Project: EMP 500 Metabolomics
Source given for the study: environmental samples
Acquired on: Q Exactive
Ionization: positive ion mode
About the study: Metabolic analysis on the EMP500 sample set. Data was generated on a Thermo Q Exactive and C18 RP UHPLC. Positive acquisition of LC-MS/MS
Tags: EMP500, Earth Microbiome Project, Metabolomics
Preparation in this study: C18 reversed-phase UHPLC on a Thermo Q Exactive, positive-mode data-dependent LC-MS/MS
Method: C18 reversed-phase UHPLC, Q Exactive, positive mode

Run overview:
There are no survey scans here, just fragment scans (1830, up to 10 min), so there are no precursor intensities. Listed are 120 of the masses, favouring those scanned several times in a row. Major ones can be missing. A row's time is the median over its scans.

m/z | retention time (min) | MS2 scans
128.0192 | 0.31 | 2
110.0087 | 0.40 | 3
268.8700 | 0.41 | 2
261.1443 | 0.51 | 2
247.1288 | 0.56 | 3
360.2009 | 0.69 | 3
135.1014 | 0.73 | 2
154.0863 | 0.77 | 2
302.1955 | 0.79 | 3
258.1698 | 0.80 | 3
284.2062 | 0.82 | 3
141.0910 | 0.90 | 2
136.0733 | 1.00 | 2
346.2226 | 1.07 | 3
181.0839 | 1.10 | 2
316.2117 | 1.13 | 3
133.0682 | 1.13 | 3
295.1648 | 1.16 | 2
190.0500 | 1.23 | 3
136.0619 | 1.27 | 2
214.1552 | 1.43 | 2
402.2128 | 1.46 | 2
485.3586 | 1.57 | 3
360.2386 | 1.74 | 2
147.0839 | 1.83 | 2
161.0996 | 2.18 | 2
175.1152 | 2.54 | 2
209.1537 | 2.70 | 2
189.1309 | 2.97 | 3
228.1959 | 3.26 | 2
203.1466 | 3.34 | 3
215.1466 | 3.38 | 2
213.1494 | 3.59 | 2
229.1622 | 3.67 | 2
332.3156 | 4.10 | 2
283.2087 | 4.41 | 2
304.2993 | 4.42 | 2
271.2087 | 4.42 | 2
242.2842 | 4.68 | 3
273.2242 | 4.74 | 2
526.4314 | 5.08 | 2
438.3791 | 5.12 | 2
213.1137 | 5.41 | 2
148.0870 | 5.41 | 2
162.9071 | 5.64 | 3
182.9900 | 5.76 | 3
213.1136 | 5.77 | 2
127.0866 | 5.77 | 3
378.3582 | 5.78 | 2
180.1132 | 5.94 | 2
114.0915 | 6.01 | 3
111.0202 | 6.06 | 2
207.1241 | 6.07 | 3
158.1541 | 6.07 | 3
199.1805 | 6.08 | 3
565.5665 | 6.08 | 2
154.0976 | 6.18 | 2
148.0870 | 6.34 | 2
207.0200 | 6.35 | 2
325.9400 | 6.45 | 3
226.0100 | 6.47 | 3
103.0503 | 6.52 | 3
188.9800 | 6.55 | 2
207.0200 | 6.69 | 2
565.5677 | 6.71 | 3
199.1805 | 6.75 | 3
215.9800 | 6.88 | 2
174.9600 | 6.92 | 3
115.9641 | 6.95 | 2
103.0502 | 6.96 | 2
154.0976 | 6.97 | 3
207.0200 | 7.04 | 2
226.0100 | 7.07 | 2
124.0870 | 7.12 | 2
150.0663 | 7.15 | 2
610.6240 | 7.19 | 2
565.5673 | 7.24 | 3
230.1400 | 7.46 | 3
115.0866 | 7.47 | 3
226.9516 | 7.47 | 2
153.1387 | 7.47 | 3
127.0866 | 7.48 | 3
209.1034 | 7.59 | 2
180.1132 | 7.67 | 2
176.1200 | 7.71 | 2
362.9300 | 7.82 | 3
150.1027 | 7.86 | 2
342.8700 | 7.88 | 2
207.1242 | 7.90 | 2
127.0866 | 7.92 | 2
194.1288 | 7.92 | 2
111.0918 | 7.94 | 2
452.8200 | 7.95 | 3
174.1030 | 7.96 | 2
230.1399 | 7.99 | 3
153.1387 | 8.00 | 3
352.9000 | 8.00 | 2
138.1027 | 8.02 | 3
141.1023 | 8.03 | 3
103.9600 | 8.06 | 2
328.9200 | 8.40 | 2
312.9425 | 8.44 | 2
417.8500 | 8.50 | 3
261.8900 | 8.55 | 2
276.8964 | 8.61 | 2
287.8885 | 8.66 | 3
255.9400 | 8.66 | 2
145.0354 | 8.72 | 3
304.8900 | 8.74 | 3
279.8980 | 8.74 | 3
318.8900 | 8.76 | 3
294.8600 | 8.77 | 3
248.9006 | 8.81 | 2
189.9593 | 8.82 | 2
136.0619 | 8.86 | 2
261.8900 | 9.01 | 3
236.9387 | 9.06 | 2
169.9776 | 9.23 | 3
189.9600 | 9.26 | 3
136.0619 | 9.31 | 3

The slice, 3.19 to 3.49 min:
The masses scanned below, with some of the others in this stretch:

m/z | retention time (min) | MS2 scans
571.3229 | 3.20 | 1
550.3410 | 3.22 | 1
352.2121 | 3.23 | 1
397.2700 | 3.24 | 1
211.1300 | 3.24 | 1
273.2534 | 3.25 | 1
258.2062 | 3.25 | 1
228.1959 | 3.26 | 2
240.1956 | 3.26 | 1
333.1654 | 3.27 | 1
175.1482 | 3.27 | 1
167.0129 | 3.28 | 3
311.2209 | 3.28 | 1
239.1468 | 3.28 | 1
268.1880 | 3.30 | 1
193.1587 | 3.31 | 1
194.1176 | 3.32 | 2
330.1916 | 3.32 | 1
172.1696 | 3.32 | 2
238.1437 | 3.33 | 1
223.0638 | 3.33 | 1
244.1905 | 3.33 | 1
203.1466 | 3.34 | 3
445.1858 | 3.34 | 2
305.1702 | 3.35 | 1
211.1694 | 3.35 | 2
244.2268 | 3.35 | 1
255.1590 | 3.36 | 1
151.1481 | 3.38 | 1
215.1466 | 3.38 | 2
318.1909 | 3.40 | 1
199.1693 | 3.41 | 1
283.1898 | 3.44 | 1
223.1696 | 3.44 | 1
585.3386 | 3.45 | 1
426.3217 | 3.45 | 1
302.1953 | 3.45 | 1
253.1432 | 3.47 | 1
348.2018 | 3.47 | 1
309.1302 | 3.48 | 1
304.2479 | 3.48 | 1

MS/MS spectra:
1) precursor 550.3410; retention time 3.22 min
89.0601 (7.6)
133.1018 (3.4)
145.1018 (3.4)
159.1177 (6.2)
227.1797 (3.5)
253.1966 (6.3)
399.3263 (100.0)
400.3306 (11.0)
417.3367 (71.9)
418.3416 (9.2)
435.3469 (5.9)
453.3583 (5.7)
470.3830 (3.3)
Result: Ion formula C27H52NO8S+; adduct and structure open.

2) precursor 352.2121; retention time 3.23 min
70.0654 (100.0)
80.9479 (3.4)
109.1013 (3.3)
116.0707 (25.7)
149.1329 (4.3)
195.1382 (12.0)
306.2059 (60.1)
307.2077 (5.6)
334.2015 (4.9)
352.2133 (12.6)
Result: Ion formula C19H30NO5+; adduct and structure open. Class: Carboxylic acids and derivatives.
Peaks: 352.2133 C19H30NO5+ (precursor); 334.2015 C19H28NO4+ (loss of H2O); 306.2059 C18H28NO3+ (loss of CH2O2); 195.1382 C12H19O2+; 149.1329 C11H17+; 116.0707 C5H10NO2+; 70.0654 C4H8N+

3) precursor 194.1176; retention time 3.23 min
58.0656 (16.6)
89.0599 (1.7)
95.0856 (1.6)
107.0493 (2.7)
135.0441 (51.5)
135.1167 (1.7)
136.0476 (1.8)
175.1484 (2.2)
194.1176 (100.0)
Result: Ion formula C11H16NO2+; adduct and structure open.
Peaks: 194.1176 C11H16NO2+ (precursor); 135.0441 C8H7O2+ (loss of C3H9N); 107.0493 C7H7O+ (loss of C4H9NO); 58.0656 C3H8N+

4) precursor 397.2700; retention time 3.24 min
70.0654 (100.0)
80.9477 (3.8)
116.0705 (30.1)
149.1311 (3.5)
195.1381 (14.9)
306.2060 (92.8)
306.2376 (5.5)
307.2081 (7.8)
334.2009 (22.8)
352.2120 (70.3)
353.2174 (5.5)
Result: Best ion formula, uncertain: C21H37N2O5+. Another ion of the same compound would help confirm this.
Peaks: 352.2120 C19H30NO5+ (loss of C2H7N); 334.2009 C19H28NO4+; 306.2060 C18H28NO3+ (loss of C3H9NO2); 195.1381 C12H19O2+; 116.0705 C5H10NO2+; 70.0654 C4H8N+

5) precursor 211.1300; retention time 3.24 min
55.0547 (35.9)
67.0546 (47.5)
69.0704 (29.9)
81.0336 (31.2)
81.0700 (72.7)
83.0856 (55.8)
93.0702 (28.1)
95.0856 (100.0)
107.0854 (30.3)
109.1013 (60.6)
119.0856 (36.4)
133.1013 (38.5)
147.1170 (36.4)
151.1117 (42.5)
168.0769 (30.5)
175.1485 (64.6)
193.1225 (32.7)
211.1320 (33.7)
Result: Best ion formula, uncertain: C10H20NaO3+.
Peaks: 211.1320 C10H20NaO3+ (precursor); 151.1117 C10H15O+; 133.1013 C10H13+; 119.0856 C9H11+; 109.1013 C8H13+; 107.0854 C8H11+; 95.0856 C7H11+; 93.0702 C7H9+; 83.0856 C6H11+; 81.0700 C6H9+; 81.0336 C5H5O+; 69.0704 C5H9+; 67.0546 C5H7+; 55.0547 C4H7+
Chance of each structure for C10H20O3 [M+Na]+: 0.08 3-Hydroxydecanoic acid, CCCCCCCC(O)CC(=O)O; 0.06 10-Hydroxydecanoic acid, O=C(O)CCCCCCCCCO; 0.04 2-hydroxydecanoic acid, CCCCCCCCC(O)C(=O)O; 0.82 not listed

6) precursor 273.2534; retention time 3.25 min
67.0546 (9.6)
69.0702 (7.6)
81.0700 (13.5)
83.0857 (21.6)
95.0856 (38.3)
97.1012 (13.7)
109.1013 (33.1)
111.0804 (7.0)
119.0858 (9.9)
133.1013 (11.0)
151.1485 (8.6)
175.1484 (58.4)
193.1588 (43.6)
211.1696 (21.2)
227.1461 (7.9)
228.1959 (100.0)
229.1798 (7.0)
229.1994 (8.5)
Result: Tentative formulas, best first: C15H33N2O2+ 0.09. Precursor loses C2H7N to 228.1959. Fragments with one fitting formula: 109.1013 C8H13+, 97.1012 C7H13+, 95.0856 C7H11+, 83.0857 C6H11+, 81.0700 C6H9+, 69.0702 C5H9+, 67.0546 C5H7+.

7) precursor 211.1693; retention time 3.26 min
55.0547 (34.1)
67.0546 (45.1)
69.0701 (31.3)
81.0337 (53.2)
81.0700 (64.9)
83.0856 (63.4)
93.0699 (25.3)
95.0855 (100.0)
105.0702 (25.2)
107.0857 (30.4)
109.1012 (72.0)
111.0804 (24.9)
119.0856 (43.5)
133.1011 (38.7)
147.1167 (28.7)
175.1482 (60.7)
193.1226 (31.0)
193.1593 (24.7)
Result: Likely the lipid FA 13:1;O (C13H24O3, [M+H-H2O]+).
Peaks: 193.1593 C13H21O+ (loss of H2O); 175.1482 C13H19+ (loss of 2 H2O); 147.1167 C11H15+; 133.1011 C10H13+; 111.0804 C7H11O+; 109.1012 C8H13+; 107.0857 C8H11+; 105.0702 C8H9+; 95.0855 C7H11+; 93.0699 C7H9+; 83.0856 C6H11+; 81.0700 C6H9+; 81.0337 C5H5O+; 69.0701 C5H9+; 67.0546 C5H7+; 55.0547 C4H7+

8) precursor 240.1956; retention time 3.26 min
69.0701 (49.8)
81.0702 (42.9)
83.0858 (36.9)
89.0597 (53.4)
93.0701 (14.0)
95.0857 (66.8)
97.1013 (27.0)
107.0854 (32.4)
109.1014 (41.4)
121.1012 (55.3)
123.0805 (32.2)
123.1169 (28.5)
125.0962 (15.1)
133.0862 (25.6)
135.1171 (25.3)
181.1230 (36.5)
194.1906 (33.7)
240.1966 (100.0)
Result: Ion formula C14H26NO2+; adduct and structure open.
Peaks: 240.1966 C14H26NO2+ (precursor); 194.1906 C13H24N+ (loss of CH2O2); 181.1230 C11H17O2+ (loss of C3H9N); 135.1171 C10H15+; 125.0962 C8H13O+; 123.1169 C9H15+; 123.0805 C8H11O+; 121.1012 C9H13+; 109.1014 C8H13+; 107.0854 C8H11+; 97.1013 C7H13+; 95.0857 C7H11+; 93.0701 C7H9+; 83.0858 C6H11+; 81.0702 C6H9+; 69.0701 C5H9+

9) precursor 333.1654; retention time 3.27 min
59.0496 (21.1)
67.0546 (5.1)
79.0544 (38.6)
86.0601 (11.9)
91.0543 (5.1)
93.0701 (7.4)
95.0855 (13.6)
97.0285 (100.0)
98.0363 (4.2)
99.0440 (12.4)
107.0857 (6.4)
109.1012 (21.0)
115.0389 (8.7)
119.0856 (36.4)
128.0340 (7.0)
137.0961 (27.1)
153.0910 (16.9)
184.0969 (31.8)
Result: Best ion formula, uncertain: C17H26NaO5+. Another ion of the same compound would help confirm this.
Peaks: 153.0910 C9H13O2+; 137.0961 C9H13O+; 119.0856 C9H11+; 115.0389 C5H7O3+; 109.1012 C8H13+; 107.0857 C8H11+; 99.0440 C5H7O2+; 97.0285 C5H5O2+; 95.0855 C7H11+; 93.0701 C7H9+; 91.0543 C7H7+; 79.0544 C6H7+; 67.0546 C5H7+; 59.0496 C3H7O+

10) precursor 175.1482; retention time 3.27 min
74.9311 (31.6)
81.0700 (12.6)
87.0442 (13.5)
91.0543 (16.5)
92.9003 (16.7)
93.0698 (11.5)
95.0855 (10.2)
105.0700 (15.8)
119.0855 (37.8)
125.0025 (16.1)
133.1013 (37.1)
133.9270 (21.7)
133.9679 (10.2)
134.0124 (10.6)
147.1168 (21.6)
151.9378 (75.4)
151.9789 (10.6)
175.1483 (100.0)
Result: Best ion formula, uncertain: C13H19+. Possibly formed in the source.

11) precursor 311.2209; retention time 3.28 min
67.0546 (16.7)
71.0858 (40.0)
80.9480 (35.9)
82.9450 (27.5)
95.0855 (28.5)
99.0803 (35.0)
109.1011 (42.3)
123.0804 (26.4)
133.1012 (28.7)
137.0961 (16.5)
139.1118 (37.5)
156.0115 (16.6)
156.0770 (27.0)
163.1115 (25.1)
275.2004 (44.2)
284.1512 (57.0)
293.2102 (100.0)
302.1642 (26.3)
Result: Ion formula C18H31O4+; adduct and structure open.
Peaks: 293.2102 C18H29O3+ (loss of H2O); 275.2004 C18H27O2+ (loss of 2 H2O); 163.1115 C11H15O+; 139.1118 C9H15O+; 137.0961 C9H13O+; 133.1012 C10H13+; 123.0804 C8H11O+; 109.1011 C8H13+; 99.0803 C6H11O+; 95.0855 C7H11+; 71.0858 C5H11+; 67.0546 C5H7+

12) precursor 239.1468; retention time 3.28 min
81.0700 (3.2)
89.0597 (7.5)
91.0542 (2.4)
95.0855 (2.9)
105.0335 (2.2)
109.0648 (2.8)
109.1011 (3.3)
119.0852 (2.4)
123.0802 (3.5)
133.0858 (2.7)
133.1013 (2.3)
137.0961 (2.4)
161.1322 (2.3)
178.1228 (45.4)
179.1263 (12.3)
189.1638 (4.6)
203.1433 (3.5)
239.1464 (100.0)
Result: Ion C13H20NO3+, likely [M+H]+ of C13H19NO3; structure open. The selected precursor is its M+1 isotope peak.

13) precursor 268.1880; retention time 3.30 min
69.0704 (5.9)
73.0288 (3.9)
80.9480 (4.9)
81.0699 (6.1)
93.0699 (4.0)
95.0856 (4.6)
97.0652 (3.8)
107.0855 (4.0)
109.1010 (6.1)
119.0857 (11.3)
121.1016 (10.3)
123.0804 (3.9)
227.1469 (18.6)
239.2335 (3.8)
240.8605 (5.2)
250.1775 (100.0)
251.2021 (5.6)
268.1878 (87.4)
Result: Tentative formulas, best first: C10H26N3O5+ 0.27. Precursor loses H2O to 250.1775. Fragments with one fitting formula: 69.0704 C5H9+.

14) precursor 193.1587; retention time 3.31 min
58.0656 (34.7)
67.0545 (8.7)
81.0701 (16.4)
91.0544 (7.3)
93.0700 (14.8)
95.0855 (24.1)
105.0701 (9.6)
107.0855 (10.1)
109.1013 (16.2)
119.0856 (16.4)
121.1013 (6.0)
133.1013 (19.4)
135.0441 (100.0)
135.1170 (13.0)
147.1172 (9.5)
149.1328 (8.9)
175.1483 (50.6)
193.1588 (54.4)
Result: Elutes with scan 7, and the two masses fit one molecule, C13H24O3, as [M+H-H2O]+ there and [M+H-2H2O]+ here. That would make the ion C13H21O+.
Peaks: 193.1588 C13H21O+ (precursor); 175.1483 C13H19+ (loss of H2O); 149.1328 C11H17+ (loss of C2H4O); 147.1172 C11H15+ (loss of C2H6O); 135.1170 C10H15+ (loss of C3H6O); 133.1013 C10H13+ (loss of C3H8O); 121.1013 C9H13+ (loss of C4H8O); 119.0856 C9H11+ (loss of C4H10O); 109.1013 C8H13+ (loss of C5H8O); 107.0855 C8H11+ (loss of C5H10O); 105.0701 C8H9+ (loss of C5H12O); 95.0855 C7H11+ (loss of C6H10O); 93.0700 C7H9+; 91.0544 C7H7+; 81.0701 C6H9+; 67.0545 C5H7+

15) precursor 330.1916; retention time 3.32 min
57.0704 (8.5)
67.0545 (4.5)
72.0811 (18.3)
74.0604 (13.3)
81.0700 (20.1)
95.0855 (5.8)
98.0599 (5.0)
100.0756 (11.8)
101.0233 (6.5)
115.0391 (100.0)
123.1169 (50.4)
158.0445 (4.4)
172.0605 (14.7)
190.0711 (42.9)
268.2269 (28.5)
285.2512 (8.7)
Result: Best ion formula, uncertain: C16H28NO6+.
Peaks: 190.0711 C7H12NO5+; 172.0605 C7H10NO4+; 158.0445 C6H8NO4+; 123.1169 C9H15+; 115.0391 C5H7O3+; 101.0233 C4H5O3+; 100.0756 C5H10NO+; 98.0599 C5H8NO+; 95.0855 C7H11+; 81.0700 C6H9+; 74.0604 C3H8NO+; 72.0811 C4H10N+; 67.0545 C5H7+; 57.0704 C4H9+

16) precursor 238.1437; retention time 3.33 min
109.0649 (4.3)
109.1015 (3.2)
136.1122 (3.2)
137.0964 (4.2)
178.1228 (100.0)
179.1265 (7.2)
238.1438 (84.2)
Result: Ion C13H20NO3+, likely [M+H]+ of C13H19NO3; structure open.
Peaks: 238.1438 C13H20NO3+ (precursor); 178.1228 C11H16NO+ (loss of C2H4O2); 137.0964 C9H13O+; 109.0649 C7H9O+

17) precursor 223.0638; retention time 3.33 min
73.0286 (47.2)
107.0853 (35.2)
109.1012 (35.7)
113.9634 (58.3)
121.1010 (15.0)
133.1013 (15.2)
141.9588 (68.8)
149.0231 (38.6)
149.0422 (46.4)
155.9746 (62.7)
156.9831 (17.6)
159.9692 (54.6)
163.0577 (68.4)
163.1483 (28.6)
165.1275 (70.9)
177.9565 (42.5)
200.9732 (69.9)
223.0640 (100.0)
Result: Reads as inorganic or metal-containing ion. A better scan would help confirm this.

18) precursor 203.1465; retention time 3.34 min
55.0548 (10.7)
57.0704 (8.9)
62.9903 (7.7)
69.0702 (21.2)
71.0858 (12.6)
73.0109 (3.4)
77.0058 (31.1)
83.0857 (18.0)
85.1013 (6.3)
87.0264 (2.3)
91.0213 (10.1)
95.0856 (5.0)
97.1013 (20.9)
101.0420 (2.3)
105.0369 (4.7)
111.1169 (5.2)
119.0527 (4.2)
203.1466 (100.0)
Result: Ion C11H23OS+, likely [M+H]+ of C11H22OS; structure open.
Peaks: 203.1466 C11H23OS+ (precursor); 119.0527 C5H11OS+ (loss of C6H12); 111.1169 C8H15+ (loss of C3H8OS); 105.0369 C4H9OS+ (loss of C7H14); 101.0420 C5H9S+; 97.1013 C7H13+; 95.0856 C7H11+; 91.0213 C3H7OS+; 87.0264 C4H7S+; 85.1013 C6H13+; 83.0857 C6H11+; 77.0058 C2H5OS+; 73.0109 C3H5S+; 71.0858 C5H11+; 69.0702 C5H9+; 62.9903 CH3OS+; 57.0704 C4H9+; 55.0548 C4H7+

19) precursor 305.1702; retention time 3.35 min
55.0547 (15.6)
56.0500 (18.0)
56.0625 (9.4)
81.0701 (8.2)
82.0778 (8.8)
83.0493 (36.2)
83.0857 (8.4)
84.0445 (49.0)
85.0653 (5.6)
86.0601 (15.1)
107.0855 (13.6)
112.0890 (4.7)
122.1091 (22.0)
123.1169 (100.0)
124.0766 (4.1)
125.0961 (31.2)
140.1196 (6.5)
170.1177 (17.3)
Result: Tentative formulas, best first: C13H25N2O6+ 0.85. If right, neutral C13H24N2O6, [M+H]+. If C13H25N2O6+: peaks explained: 170.1177 C9H16NO2+, 125.0961 C8H13O+, 124.0766 C7H10NO+, 123.1169 C9H15+, 107.0855 C8H11+, 86.0601 C4H8NO+, 85.0653 C5H9O+, 84.0445 C4H6NO+, 83.0857 C6H11+, 83.0493 C5H7O+, 81.0701 C6H9+, 56.0500 C3H6N+, 55.0547 C4H7+.

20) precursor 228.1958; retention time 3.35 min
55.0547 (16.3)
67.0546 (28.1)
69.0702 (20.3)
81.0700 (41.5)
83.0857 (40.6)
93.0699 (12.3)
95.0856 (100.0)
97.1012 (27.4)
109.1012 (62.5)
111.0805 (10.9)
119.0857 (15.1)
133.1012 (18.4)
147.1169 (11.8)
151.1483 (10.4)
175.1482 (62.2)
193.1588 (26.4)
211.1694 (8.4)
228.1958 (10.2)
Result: Ion formula C13H26NO2+; adduct and structure open. Class: Fatty Acyls.
Peaks: 228.1958 C13H26NO2+ (precursor); 211.1694 C13H23O2+ (loss of NH3); 193.1588 C13H21O+ (loss of H2O + NH3); 175.1482 C13H19+ (loss of 2 H2O + NH3); 151.1483 C11H19+ (loss of C2H7NO2); 147.1169 C11H15+; 133.1012 C10H13+; 119.0857 C9H11+; 111.0805 C7H11O+; 109.1012 C8H13+; 97.1012 C7H13+; 95.0856 C7H11+; 93.0699 C7H9+; 83.0857 C6H11+; 81.0700 C6H9+; 69.0702 C5H9+; 67.0546 C5H7+; 55.0547 C4H7+

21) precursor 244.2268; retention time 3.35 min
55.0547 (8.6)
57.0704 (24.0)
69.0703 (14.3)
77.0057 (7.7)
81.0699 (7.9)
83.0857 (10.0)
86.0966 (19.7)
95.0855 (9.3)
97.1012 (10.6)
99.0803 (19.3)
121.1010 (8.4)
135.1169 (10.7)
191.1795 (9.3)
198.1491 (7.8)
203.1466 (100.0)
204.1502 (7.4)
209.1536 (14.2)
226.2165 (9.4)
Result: Ion formula C14H30NO2+; adduct and structure open.

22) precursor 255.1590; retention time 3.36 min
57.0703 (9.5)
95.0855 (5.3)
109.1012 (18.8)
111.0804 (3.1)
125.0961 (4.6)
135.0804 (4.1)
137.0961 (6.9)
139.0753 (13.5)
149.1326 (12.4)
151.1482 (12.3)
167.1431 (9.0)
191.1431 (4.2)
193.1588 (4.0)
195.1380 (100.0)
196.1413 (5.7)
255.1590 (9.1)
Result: Ion formula C14H23O4+; adduct and structure open.
Peaks: 255.1590 C14H23O4+ (precursor); 195.1380 C12H19O2+ (loss of C2H4O2); 191.1431 C13H19O+ (loss of CH2O2 + H2O); 167.1431 C11H19O+ (loss of C3H4O3); 151.1482 C11H19+; 149.1326 C11H17+; 139.0753 C8H11O2+; 137.0961 C9H13O+; 135.0804 C9H11O+; 125.0961 C8H13O+; 109.1012 C8H13+; 95.0855 C7H11+; 57.0703 C4H9+

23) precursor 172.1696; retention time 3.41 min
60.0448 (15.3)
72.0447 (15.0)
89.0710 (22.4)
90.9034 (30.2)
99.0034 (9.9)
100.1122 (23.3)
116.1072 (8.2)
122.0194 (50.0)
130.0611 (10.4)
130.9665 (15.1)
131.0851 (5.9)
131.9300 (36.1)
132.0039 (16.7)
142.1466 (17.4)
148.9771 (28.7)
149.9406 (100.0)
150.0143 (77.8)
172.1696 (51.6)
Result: Ion C10H22NO+, likely [M+H]+ of C10H21NO; structure open. Some main peaks are unassigned, so the spectrum may be mixed.

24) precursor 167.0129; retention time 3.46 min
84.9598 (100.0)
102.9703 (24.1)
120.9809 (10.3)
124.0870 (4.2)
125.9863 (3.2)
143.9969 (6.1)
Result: Reads as inorganic or metal-containing ion.

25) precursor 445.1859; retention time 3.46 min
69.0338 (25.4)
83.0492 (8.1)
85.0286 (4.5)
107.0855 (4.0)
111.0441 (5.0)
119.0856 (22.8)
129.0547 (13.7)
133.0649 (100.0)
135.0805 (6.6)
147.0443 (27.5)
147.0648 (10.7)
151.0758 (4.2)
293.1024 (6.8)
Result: Tentative formulas, best first: C24H29O8+ 0.84. If C24H29O8+: fragment formulas: 293.1024 C15H17O6+, 151.0758 C9H11O2+, 147.0648 C6H11O4+, 147.0443 C9H7O2+, 135.0805 C9H11O+, 133.0649 C9H9O+, 129.0547 C6H9O3+, 119.0856 C9H11+, 111.0441 C6H7O2+, 85.0286 C4H5O2+, 83.0492 C5H7O+, 69.0338 C4H5O+.

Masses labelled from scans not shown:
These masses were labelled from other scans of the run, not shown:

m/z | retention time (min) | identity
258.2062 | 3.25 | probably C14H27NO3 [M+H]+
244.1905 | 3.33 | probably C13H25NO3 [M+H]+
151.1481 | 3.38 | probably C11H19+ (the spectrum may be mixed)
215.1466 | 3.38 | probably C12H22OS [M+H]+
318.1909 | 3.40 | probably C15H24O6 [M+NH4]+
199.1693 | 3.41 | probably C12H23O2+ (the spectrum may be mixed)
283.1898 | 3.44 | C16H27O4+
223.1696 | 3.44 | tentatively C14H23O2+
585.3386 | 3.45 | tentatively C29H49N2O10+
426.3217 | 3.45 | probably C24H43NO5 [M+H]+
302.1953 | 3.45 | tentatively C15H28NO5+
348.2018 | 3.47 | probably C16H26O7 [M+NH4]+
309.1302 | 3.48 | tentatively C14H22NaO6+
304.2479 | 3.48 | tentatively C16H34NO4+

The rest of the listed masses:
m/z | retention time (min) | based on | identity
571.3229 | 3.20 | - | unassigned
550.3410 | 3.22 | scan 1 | probably C27H52NO8S+
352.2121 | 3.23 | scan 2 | C19H30NO5+
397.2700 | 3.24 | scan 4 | tentatively C21H37N2O5+
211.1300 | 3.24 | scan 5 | tentatively C10H20NaO3+
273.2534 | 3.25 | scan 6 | unassigned
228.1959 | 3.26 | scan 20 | C13H26NO2+
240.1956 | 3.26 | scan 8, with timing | probably [M+H-H2O]+ of the molecule that gives 258.2062 (C14H27NO3)
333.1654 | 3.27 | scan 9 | tentatively C17H26NaO5+
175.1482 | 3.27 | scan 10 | tentatively C13H19+
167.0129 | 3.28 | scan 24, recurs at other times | probably an inorganic or metal-containing ion (perhaps background, or a peak's tail)
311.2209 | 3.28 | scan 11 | C18H31O4+
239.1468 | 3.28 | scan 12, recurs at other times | perhaps an isotope peak of C13H20NO3+ (perhaps background, or a peak's tail)
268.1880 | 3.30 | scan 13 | unassigned
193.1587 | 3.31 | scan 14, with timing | probably [M+H-2H2O]+ of the molecule that gives 211.1694 (likely FA 13:1;O)
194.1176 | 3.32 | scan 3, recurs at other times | C11H16NO2+ (perhaps background, or a peak's tail)
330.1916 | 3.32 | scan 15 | tentatively C16H28NO6+
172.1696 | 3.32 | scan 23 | probably C10H21NO [M+H]+ (the spectrum may be mixed)
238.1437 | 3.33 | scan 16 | probably C13H19NO3 [M+H]+
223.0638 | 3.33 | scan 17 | probably an inorganic or metal-containing ion
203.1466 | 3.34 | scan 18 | probably C11H22OS [M+H]+
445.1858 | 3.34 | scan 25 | unassigned
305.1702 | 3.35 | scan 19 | unassigned
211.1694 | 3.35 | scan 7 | likely FA 13:1;O, C13H24O3 [M+H-H2O]+
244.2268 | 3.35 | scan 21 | probably C14H30NO2+
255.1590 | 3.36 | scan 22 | C14H23O4+
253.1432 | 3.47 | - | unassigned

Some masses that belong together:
- At 3.25 min, 2 masses probably come from one molecule, C14H27NO3: 258.2062 [M+H]+ and 240.1956 [M+H-H2O]+.
- At 3.35 min, 2 masses probably come from one molecule, likely FA 13:1;O (C13H24O3): 211.1694 [M+H-H2O]+ and 193.1587 [M+H-2H2O]+.